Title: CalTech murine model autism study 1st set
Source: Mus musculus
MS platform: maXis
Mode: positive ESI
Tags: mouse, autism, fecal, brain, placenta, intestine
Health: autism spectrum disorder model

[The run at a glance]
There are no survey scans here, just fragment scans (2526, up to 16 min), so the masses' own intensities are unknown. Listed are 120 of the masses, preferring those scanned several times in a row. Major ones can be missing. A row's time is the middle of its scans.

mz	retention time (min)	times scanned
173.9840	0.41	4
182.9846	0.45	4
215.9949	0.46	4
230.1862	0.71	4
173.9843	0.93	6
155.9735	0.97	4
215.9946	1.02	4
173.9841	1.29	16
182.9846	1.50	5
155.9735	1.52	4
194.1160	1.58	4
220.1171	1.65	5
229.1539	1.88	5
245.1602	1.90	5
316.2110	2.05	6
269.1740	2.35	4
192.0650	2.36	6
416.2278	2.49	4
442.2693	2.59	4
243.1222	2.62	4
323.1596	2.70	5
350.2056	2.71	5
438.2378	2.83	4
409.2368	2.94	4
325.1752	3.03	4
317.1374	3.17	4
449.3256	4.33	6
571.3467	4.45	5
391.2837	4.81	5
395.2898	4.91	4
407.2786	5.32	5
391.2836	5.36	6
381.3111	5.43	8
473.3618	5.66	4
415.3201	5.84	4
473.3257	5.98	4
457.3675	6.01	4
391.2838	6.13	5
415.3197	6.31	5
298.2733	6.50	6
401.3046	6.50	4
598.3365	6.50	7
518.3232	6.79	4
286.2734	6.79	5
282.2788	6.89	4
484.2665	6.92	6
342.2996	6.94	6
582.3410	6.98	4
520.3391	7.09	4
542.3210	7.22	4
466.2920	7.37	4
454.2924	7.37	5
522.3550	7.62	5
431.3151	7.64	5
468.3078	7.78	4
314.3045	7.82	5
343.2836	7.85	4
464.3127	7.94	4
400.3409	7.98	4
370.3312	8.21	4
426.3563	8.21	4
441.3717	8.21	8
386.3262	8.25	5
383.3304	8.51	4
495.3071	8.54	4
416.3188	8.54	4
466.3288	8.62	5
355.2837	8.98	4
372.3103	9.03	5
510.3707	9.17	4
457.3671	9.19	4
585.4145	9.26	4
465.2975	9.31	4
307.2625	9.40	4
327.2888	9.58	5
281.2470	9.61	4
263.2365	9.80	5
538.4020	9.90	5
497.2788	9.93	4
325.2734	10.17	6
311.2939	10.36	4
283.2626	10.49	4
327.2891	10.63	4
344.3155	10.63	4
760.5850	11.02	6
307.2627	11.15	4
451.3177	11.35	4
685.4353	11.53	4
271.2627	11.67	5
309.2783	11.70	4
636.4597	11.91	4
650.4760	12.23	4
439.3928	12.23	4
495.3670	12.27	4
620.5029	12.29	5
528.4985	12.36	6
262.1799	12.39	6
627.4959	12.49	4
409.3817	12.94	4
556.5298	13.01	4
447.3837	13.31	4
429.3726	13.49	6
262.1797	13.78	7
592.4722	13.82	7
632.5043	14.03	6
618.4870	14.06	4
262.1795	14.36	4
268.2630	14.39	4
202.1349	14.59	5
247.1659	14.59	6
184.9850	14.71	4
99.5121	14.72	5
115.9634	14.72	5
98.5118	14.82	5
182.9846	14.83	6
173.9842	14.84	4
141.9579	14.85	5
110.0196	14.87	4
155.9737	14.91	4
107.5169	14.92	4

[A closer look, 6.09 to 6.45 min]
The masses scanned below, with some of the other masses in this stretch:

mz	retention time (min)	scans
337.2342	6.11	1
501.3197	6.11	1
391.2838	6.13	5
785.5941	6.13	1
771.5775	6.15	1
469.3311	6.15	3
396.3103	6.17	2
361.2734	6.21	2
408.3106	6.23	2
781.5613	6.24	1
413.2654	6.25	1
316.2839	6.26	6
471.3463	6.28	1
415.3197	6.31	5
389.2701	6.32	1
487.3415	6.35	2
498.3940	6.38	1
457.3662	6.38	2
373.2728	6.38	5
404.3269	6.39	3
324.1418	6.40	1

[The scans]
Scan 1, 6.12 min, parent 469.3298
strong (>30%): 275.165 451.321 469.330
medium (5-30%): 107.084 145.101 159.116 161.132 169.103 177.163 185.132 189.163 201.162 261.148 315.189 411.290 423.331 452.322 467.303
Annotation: Ion formula C30H45O4+; adduct and structure open.

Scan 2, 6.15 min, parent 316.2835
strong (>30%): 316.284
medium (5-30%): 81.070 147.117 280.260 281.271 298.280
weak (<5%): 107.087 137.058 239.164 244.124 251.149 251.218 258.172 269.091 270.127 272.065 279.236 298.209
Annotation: Best ion formula, uncertain: C18H38NO3+.

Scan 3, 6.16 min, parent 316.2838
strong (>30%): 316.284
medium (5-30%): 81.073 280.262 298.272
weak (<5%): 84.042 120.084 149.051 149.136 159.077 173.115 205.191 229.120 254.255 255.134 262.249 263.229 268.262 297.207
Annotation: Ion formula C18H38NO3+; adduct and structure open.

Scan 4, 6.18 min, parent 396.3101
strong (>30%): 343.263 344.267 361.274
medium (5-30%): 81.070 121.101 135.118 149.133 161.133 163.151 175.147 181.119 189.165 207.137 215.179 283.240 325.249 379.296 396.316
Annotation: Ion formula C23H42NO4+; adduct and structure open. Class: Steroids and steroid derivatives.
Annotated peaks:
- 81.070: C6H9+
- 121.101: C9H13+
- 175.147: C13H19+
- 207.137: C13H19O2+
- 215.179: C16H23+
- 283.240: C21H31+
- 343.263: C23H35O2+
- 361.274: C23H37O3+

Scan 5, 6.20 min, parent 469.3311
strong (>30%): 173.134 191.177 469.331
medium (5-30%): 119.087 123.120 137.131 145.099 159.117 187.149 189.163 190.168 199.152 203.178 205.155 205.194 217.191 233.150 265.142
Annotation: Best ion formula, uncertain: C30H45O4+.

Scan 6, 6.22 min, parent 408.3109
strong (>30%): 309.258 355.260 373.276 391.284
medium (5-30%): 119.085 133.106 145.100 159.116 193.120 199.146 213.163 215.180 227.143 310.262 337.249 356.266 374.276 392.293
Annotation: Best ion formula, uncertain: C24H42NO4+. This ion alone may not settle the call.

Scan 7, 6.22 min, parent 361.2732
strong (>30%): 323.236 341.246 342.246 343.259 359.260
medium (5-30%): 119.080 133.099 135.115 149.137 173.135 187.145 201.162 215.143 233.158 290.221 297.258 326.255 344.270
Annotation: Ion formula C23H37O3+; adduct and structure open.

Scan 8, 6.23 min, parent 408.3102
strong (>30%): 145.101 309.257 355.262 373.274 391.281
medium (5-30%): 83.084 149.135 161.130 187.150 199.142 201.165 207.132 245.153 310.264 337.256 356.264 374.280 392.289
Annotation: Best ion formula, uncertain: C24H42NO4+. This ion alone may not settle the call.
Annotated peaks:
- 145.101: C11H13+
- 309.257: C23H33+
- 310.264: C23H34+•
- 355.262: C24H35O2+
- 373.274: C24H37O3+

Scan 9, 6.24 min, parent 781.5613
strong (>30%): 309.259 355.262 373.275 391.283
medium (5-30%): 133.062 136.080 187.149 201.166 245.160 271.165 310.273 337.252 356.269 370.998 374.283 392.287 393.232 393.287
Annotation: Ion formula C48H77O8+; adduct and structure open. Class: Steroids and steroid derivatives.
Annotated peaks:
- 337.252: C24H33O+
- 355.262: C24H35O2+
- 356.269: C24H36O2+•
- 373.275: C24H37O3+
- 374.283: C24H38O3+•
- 391.283: C24H39O4+

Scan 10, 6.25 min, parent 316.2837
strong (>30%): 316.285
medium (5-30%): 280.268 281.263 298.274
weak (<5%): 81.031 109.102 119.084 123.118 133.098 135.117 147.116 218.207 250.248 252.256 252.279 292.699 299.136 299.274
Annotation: Ion formula C18H38NO3+; adduct and structure open.

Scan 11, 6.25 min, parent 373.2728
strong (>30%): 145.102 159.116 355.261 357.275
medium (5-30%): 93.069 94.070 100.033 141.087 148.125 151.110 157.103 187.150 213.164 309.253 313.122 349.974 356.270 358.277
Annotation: Ion formula C24H37O3+; adduct and structure open. Much of the strong signal is not assigned to this ion.

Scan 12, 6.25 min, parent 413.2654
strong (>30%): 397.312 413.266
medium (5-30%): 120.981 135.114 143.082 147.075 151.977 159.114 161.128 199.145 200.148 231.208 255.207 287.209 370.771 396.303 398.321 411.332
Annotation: Best ion formula, uncertain: C24H38NaO4+.

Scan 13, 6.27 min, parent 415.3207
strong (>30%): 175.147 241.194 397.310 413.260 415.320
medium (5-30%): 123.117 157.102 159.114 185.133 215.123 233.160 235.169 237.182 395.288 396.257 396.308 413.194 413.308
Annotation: Ion formula C27H43O3+; adduct and structure open. Much of the strong signal is not assigned to this ion.

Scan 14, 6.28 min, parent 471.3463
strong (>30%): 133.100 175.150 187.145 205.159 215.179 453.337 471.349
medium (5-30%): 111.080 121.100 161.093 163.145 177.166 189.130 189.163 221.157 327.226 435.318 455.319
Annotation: Ion formula C30H47O4+; adduct and structure open.

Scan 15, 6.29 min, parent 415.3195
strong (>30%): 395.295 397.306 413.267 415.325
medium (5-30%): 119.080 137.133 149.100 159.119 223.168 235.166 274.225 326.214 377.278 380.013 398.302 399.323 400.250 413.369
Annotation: Low-mass fragments fit 137.133 C10H17+, 119.080 C4H11N2O2+. No formula scored well. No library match.

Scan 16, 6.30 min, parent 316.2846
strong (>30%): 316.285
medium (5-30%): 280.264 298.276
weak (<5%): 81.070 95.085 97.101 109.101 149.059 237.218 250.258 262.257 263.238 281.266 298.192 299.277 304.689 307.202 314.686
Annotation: Best ion formula, uncertain: C18H38NO3+.
Chance of each structure for C18H37NO3 [M+H]+:
- Prosopine, CC(O)CCCCCCCCCCC1CCC(O)C(CO)N1 (19%)
- CC1NC(CCCCCCCCCCC(O)CO)CCC1O (4%)
- other (77%)
Annotated peaks:
- 81.070: C6H9+
- 95.085: C7H11+
- 97.101: C7H13+
- 109.101: C8H13+
- 280.264: C18H34NO+
- 316.285: C18H38NO3+ precursor

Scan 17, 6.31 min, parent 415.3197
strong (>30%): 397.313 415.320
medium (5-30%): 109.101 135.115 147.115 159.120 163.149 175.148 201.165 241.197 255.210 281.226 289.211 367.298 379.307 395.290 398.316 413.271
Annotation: Ion formula C27H43O3+; adduct and structure open.

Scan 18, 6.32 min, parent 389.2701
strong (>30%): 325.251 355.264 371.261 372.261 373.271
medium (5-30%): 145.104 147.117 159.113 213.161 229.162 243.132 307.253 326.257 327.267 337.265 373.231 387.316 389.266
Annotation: Ion formula C24H37O4+; adduct and structure open. A better scan would help confirm this.

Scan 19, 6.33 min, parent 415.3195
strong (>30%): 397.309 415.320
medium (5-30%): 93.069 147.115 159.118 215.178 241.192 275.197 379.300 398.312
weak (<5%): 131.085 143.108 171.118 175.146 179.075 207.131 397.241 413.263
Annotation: Ion formula C27H43O3+; adduct and structure open. Class: Steroids and steroid derivatives.
Annotated peaks:
- 93.069: C7H9+
- 131.085: C10H11+
- 379.300: C27H39O+
- 397.309: C27H41O2+
- 415.320: C27H43O3+ precursor

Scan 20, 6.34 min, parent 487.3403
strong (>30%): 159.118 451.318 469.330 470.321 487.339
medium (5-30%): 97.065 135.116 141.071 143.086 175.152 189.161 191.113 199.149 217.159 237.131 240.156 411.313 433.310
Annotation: Ion formula C30H47O5+; adduct and structure open.

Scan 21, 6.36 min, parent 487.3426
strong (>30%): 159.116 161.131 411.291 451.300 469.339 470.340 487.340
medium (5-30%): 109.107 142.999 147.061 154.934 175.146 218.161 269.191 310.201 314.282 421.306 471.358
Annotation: Ion formula C30H47O5+; adduct and structure open. A better scan would help confirm this. Much of the strong signal is not assigned to this ion.

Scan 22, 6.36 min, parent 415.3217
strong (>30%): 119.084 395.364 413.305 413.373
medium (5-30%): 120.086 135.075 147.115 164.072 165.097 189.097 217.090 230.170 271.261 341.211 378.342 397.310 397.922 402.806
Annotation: Ion formula C27H43O3+; adduct and structure open. A better scan would help confirm this. Much of the strong signal is not assigned to this ion.

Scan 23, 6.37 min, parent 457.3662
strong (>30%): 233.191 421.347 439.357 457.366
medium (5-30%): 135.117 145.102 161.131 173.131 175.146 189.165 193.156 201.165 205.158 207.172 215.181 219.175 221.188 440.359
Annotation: Ion formula C30H49O3+; adduct and structure open. A better scan would help confirm this.
Annotated peaks:
- 135.117: C10H15+
- 145.102: C11H13+
- 161.131: C12H17+
- 205.158: C14H21O+
- 221.188: C15H25O+
- 233.191: C16H25O+
- 421.347: C30H45O+
- 439.357: C30H47O2+
- 457.366: C30H49O3+ precursor

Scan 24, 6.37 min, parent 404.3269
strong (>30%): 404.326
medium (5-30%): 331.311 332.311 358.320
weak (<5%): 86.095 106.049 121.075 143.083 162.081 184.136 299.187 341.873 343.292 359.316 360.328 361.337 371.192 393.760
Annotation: Neutral losses: CH2O2 to 358.320. Low-mass fragments fit 121.075 C7H9N2+, 106.049 C3H8NO3+. Tentative formulas, best first: C24H42N3O2+ 0.28. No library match.

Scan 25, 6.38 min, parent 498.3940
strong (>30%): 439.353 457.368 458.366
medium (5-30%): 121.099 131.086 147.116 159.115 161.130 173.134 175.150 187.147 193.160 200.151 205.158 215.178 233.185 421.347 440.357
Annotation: Best ion formula, uncertain: C32H52NO3+. This ion alone may not settle the call.

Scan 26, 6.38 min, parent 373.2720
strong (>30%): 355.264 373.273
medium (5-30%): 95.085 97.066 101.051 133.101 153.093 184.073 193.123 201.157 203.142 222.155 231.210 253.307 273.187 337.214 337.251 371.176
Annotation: Best ion formula, uncertain: C24H37O3+.

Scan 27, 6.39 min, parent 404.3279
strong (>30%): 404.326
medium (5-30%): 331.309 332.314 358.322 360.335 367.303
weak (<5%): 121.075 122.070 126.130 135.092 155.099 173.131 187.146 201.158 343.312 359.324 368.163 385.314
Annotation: Neutral losses: CH2O2 to 358.322. Low-mass fragments fit 122.070 C6H8N3+, 121.075 C7H9N2+. Tentative formulas, best first: C24H42N3O2+ 0.21. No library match.

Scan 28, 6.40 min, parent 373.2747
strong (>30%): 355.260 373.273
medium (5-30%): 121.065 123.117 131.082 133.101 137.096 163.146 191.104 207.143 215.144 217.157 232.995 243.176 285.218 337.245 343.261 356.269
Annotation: Ion formula C24H37O3+; adduct and structure open. A better scan would help confirm this.
Annotated peaks:
- 121.065: C8H9O+
- 123.117: C9H15+
- 133.101: C10H13+
- 137.096: C9H13O+
- 343.261: C23H35O2+
- 355.260: C24H35O2+
- 356.269: C24H36O2+•
- 373.273: C24H37O3+ precursor

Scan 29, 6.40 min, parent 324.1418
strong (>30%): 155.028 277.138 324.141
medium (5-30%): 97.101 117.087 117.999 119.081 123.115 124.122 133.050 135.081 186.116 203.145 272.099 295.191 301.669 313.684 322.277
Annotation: Low-mass fragments fit 119.081 C4H11N2O2+, 97.101 C7H13+. No formula scored well. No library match.

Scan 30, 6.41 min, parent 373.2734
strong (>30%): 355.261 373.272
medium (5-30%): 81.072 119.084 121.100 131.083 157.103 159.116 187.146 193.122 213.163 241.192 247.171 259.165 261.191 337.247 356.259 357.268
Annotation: Ion formula C24H37O3+; adduct and structure open. Class: Steroids and steroid derivatives.
Annotated peaks:
- 159.116: C12H15+
- 193.122: C12H17O2+
- 213.163: C16H21+
- 355.261: C24H35O2+
- 373.272: C24H37O3+ precursor

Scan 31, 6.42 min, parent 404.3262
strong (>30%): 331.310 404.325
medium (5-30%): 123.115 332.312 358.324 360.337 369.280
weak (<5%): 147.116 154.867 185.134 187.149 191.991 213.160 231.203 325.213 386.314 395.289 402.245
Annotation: Neutral losses: H2O to 386.314, CO2 to 360.337. No formula scored well. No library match.

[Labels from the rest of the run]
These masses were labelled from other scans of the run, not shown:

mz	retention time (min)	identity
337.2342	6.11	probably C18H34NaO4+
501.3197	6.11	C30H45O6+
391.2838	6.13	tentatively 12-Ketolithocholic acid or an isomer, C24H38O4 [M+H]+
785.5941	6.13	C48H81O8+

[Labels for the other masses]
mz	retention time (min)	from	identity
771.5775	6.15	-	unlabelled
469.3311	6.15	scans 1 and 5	probably C30H45O4+
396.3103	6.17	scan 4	C23H42NO4+
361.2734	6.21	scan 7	probably C23H37O3+
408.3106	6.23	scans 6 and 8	tentatively C24H42NO4+
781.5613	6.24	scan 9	C48H77O8+
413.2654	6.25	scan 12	tentatively C24H38NaO4+
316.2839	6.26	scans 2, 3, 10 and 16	tentatively C18H38NO3+
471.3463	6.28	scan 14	probably C30H47O4+
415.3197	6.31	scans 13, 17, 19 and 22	probably C27H43O3+ (the spectrum may be mixed)
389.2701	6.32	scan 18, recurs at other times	probably C24H37O4+ (perhaps background, or a peak's tail)
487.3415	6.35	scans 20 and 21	probably C30H47O5+
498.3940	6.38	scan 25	tentatively C32H52NO3+
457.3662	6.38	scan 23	probably C30H49O3+
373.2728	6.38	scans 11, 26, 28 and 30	probably C24H37O3+ (the spectrum may be mixed)
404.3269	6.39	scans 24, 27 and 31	unlabelled
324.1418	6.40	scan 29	unlabelled